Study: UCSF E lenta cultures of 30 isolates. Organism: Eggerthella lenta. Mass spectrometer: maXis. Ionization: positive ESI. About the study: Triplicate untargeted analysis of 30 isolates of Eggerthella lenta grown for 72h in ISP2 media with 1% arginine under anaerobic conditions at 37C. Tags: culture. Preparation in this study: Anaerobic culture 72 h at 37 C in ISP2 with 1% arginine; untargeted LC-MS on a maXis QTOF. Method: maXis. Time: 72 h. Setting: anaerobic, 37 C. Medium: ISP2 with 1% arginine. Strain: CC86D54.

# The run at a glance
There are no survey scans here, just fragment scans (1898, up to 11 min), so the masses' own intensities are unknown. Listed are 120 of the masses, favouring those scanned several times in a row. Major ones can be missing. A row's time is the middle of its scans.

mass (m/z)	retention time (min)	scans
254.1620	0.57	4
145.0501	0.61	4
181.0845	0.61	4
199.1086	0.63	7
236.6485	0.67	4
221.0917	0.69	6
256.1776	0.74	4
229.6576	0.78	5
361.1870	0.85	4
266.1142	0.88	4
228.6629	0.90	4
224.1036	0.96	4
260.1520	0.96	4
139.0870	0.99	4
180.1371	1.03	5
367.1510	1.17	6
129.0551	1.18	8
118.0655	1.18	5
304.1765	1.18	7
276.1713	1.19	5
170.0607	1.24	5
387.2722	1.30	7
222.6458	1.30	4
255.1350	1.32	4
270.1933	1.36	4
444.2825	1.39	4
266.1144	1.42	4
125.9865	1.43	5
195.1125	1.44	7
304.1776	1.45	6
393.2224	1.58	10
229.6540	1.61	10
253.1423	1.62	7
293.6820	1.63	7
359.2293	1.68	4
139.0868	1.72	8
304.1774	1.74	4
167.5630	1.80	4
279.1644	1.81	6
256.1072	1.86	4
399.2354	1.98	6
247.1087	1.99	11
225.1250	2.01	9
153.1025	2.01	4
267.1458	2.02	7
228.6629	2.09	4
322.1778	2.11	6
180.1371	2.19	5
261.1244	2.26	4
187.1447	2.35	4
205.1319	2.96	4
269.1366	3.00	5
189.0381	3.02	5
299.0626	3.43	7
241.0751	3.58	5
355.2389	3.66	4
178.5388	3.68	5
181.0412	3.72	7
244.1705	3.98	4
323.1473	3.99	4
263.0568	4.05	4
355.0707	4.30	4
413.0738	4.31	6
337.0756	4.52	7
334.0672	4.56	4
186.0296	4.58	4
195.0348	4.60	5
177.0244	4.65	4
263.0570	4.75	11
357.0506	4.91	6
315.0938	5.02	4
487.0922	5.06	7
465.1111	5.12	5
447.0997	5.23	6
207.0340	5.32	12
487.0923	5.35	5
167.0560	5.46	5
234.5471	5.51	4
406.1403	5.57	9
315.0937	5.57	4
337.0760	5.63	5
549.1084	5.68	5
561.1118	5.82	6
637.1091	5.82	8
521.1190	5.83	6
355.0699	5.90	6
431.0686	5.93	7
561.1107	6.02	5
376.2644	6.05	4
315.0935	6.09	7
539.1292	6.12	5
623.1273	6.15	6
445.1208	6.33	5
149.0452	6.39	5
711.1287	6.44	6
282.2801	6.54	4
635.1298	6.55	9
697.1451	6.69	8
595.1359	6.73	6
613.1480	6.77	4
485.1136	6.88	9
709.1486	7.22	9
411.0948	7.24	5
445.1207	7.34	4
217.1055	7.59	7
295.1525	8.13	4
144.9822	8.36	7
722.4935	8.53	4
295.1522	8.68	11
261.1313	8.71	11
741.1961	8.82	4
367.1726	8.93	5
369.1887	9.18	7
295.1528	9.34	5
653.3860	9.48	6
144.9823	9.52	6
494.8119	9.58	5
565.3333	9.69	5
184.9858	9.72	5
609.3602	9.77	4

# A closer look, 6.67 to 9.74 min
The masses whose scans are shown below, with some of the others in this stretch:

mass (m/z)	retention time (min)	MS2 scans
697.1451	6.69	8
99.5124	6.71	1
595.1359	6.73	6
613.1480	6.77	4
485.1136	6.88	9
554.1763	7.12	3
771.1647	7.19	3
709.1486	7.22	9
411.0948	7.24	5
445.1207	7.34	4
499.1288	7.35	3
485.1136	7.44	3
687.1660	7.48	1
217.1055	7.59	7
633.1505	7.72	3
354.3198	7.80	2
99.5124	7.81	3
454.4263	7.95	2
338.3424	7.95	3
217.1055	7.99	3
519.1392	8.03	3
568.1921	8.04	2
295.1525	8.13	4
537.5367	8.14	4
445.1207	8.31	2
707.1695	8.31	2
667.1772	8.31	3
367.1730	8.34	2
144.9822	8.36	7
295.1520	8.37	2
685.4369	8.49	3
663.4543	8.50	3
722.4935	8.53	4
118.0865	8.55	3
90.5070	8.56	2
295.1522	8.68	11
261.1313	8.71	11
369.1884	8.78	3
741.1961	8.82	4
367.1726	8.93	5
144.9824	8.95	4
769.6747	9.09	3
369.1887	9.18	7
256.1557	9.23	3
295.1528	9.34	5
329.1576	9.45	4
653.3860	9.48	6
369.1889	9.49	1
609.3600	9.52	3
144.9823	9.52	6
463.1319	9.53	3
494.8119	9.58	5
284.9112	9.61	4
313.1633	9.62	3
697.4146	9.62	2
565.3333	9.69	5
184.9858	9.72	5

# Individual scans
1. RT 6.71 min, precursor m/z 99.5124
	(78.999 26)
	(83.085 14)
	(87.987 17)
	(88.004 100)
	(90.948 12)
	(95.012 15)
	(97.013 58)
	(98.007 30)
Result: No annotation.

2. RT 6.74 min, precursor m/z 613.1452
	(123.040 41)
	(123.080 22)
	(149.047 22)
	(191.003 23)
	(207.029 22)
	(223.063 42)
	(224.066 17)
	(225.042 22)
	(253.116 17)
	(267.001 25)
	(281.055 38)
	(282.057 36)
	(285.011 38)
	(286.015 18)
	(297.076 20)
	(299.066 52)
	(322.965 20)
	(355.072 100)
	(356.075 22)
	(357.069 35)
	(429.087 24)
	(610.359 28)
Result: Likely siloxane background ion. This scan alone may not settle the call. Confidence 0.93.

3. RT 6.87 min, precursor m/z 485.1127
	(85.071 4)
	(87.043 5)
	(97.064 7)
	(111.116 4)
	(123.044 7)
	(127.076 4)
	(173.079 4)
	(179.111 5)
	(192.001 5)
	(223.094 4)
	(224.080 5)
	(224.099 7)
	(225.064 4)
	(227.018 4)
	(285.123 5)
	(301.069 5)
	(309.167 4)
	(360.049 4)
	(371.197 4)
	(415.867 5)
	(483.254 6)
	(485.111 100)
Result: The ion is C23H21F3N2NaO3S+. This ion alone may not settle the call. Confidence 0.95.
Annotated peaks:
- 87.043 C4H7O2+
- 123.044 C7H7O2+
- 127.076 C7H11O2+
- 485.111 precursor

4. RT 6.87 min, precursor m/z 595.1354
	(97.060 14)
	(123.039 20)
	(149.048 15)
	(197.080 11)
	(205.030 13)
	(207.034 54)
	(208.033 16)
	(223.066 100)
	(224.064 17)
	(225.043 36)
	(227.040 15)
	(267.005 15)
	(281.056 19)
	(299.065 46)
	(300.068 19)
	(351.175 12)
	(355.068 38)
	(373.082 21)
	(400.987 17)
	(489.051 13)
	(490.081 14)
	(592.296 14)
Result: Likely siloxane background ion. This scan alone may not settle the call. Confidence 0.90.

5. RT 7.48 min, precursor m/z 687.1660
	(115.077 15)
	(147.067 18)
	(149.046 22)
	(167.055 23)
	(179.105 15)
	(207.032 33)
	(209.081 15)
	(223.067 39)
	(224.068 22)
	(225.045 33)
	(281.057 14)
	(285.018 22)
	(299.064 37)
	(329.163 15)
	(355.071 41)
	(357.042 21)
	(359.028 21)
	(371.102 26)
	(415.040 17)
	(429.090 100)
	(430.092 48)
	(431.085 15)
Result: Unknown.

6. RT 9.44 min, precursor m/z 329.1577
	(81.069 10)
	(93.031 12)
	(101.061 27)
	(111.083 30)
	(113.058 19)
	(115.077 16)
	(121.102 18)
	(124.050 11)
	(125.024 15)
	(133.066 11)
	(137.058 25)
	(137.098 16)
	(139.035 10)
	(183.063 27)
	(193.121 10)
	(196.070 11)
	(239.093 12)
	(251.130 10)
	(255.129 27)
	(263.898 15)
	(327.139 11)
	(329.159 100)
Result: Ion formula probably C14H26NaO7+. This ion alone may not settle the call.

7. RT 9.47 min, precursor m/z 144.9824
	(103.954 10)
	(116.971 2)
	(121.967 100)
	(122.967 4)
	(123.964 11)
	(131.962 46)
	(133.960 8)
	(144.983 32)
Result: Likely inorganic or metal-containing ion. This scan alone may not settle the call. Confidence 0.74.

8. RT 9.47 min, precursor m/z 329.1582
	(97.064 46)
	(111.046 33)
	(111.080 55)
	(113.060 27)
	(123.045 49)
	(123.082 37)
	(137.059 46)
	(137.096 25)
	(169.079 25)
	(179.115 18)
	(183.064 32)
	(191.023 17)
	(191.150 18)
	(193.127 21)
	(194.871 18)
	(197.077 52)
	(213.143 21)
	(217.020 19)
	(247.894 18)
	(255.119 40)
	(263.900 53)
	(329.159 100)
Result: Ion formula probably C14H26NaO7+. This ion alone may not settle the call.

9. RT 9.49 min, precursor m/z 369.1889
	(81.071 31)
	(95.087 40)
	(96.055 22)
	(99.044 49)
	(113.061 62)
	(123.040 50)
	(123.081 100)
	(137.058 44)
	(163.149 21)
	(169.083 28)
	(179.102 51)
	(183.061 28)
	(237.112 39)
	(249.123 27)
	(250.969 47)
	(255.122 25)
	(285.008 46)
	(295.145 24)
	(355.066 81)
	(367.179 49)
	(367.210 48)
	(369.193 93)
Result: Ion formula probably C19H29O7+. This scan alone may not settle the call. Much of the strong signal is not assigned to this ion.

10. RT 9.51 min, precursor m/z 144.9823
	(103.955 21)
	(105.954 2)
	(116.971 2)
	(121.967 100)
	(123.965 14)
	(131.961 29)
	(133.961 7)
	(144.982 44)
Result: Likely inorganic or metal-containing ion. Confidence 0.80.

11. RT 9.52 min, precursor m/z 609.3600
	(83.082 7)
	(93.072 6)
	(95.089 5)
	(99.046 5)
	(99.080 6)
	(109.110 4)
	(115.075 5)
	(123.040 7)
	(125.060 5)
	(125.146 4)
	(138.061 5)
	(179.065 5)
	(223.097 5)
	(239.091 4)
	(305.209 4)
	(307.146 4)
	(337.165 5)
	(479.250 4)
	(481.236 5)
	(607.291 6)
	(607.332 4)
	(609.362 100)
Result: Ion formula probably C31H54NaO10+. This scan alone may not settle the call.

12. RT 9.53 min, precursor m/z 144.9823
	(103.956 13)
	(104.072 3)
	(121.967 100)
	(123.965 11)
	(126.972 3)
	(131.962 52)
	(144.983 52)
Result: Likely inorganic or metal-containing ion. Confidence 0.80.

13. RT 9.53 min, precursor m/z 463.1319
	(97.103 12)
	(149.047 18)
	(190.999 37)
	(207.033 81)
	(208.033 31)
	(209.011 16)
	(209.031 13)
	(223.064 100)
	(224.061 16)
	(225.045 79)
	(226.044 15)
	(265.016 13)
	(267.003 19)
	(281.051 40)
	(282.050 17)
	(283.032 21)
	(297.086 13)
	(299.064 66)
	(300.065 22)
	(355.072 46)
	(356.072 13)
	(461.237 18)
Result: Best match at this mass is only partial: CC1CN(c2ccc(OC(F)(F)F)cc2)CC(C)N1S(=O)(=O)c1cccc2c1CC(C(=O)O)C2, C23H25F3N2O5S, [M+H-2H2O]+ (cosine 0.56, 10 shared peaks).

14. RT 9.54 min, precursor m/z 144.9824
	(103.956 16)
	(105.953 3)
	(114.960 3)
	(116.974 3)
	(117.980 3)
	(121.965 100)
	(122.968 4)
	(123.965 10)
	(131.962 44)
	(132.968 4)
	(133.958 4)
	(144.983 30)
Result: Likely inorganic or metal-containing ion. Confidence 0.80.

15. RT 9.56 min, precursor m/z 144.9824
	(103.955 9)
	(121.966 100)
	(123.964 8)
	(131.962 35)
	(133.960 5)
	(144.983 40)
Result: Likely inorganic or metal-containing ion. This scan alone may not settle the call. Confidence 0.72.

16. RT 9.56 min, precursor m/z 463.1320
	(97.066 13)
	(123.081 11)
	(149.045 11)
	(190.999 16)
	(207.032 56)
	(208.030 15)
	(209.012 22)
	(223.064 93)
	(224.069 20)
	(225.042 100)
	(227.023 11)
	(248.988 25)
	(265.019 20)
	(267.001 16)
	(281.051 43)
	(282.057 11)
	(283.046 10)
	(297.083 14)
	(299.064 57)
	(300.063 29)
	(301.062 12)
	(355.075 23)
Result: By mass alone: 123.081 C8H11O+, 97.066 C6H9O+. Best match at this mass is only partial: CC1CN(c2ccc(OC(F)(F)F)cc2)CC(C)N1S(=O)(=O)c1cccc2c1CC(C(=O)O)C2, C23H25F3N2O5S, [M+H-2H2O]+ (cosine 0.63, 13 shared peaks).

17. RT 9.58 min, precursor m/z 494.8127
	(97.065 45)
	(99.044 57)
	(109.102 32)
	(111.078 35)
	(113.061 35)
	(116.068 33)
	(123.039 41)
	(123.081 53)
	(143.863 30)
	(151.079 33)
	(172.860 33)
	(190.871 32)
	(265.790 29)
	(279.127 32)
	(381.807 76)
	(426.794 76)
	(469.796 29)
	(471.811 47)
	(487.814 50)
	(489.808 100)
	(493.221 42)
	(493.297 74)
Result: By mass alone: 113.061 C6H9O2+, 109.102 C8H13+.

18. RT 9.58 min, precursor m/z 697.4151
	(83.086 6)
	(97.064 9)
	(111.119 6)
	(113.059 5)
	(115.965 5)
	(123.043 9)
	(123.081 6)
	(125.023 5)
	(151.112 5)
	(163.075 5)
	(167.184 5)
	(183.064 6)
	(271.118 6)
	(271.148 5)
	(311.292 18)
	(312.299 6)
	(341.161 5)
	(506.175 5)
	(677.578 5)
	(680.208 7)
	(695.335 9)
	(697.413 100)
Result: By mass alone: 123.081 C8H11O+, 83.086 C6H11+.

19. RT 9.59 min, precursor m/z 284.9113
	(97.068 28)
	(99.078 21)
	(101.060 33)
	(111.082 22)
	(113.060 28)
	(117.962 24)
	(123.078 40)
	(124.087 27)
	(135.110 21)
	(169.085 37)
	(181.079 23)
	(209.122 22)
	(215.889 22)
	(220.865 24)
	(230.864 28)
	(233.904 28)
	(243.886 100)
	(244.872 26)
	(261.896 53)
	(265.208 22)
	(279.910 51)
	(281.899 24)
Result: No annotation.

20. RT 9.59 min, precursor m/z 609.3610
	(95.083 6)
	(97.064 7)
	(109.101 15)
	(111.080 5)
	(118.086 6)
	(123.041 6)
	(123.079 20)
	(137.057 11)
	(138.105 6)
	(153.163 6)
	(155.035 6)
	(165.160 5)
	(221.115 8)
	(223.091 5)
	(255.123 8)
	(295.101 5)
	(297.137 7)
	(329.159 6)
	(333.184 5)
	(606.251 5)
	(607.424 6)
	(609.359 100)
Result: Ion formula probably C31H54NaO10+. This scan alone may not settle the call. Confidence 0.69.
Annotated peaks:
- 97.064 C6H9O+
- 109.101 C8H13+
- 111.080 C7H11O+
- 123.041 C5H8NaO2+
- 123.079 C6H12NaO+
- 137.057 C6H10NaO2+
- 153.163 C11H21+
- 221.115 C11H18NaO3+
- 255.123 C13H19O5+
- 609.359 precursor

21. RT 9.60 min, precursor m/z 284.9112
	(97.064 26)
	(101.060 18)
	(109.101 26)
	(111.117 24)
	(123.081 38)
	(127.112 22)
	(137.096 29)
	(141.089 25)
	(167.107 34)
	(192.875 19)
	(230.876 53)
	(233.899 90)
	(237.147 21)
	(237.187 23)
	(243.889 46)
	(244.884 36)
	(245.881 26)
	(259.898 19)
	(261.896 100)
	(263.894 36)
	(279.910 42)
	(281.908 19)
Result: No annotation.

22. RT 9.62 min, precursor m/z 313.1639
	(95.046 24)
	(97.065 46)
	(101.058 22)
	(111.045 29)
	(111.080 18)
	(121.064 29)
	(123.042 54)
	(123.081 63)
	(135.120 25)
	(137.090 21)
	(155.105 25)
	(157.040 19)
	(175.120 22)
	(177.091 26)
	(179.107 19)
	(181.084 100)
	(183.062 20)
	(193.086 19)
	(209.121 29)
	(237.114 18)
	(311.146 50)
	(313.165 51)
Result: Ion formula probably C16H25O6+. This scan alone may not settle the call. Much of the strong signal is not assigned to this ion.

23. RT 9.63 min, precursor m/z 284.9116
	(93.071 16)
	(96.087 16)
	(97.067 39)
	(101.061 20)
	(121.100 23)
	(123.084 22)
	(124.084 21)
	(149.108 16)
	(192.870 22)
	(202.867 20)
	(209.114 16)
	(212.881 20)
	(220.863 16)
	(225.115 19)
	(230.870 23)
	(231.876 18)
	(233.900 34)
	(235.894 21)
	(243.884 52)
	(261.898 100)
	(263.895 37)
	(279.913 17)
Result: No annotation.

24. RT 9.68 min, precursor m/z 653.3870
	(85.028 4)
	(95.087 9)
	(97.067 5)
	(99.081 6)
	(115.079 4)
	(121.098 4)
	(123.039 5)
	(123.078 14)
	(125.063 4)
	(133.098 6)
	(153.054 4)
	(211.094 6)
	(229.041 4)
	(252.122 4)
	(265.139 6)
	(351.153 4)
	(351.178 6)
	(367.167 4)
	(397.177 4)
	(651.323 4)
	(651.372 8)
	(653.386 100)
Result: By mass alone: 99.081 C6H11O+, 85.028 C4H5O2+.

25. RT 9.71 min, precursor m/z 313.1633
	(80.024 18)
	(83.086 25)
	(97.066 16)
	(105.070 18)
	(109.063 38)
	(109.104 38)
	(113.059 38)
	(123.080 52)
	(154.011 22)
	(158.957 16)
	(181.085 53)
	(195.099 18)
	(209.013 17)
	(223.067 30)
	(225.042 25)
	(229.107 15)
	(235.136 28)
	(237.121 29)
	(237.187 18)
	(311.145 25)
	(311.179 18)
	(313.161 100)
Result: By mass alone: 105.070 C8H9+, 97.066 C6H9O+, 83.086 C6H11+, 80.024 C3H2N3+.

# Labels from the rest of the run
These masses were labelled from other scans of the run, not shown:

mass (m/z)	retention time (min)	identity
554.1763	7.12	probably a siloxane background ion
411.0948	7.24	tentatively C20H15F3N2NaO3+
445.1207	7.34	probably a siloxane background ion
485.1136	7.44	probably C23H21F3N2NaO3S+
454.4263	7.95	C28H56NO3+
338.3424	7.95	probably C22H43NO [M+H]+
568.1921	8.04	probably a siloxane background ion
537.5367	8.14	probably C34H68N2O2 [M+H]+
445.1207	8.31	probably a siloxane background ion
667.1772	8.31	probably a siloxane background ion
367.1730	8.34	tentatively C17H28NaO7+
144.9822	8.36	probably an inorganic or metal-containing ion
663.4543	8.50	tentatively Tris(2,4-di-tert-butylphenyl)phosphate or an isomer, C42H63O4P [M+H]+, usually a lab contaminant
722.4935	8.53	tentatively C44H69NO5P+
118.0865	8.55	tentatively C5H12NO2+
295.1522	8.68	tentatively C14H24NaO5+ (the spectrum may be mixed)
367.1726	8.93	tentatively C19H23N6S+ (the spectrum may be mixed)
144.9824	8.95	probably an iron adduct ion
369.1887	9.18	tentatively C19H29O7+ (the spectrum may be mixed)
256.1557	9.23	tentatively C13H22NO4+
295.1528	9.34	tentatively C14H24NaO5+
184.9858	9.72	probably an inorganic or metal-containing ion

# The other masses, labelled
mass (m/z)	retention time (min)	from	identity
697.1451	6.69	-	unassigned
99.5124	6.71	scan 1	unassigned
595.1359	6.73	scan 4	probably a siloxane background ion
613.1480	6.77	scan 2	probably a siloxane background ion
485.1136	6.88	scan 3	probably C23H21F3N2NaO3S+
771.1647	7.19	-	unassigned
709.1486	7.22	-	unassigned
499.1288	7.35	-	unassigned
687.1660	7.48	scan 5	unassigned
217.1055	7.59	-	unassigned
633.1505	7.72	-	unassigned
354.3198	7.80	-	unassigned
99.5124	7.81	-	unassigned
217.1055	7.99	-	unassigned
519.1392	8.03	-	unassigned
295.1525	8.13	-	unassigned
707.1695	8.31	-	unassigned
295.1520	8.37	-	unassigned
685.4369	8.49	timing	probably [M+Na]+ of the molecule that gives 663.4543 (tentatively Tris(2,4-di-tert-butylphenyl)phosphate or an isomer), usually a lab contaminant
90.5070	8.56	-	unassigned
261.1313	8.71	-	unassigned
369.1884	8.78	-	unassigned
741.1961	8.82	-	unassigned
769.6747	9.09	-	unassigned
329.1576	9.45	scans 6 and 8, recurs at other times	tentatively C14H26NaO7+ (perhaps background, or a peak's tail)
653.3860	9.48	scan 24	unassigned
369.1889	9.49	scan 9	tentatively C19H29O7+ (the spectrum may be mixed)
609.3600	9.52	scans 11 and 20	tentatively C31H54NaO10+
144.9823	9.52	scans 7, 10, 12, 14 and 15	probably an inorganic or metal-containing ion
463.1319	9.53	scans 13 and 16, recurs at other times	unassigned (perhaps background, or a peak's tail)
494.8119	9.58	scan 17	unassigned
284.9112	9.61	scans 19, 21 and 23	unassigned
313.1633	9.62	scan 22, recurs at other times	tentatively C16H25O6+ (the spectrum may be mixed) (perhaps background, or a peak's tail)
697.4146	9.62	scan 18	unassigned
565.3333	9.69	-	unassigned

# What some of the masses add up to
- At 8.50 min, 2 masses probably come from one molecule, tentatively Tris(2,4-di-tert-butylphenyl)phosphate or an isomer (C42H63O4P), usually a lab contaminant: 663.4543 [M+H]+ and 685.4369 [M+Na]+.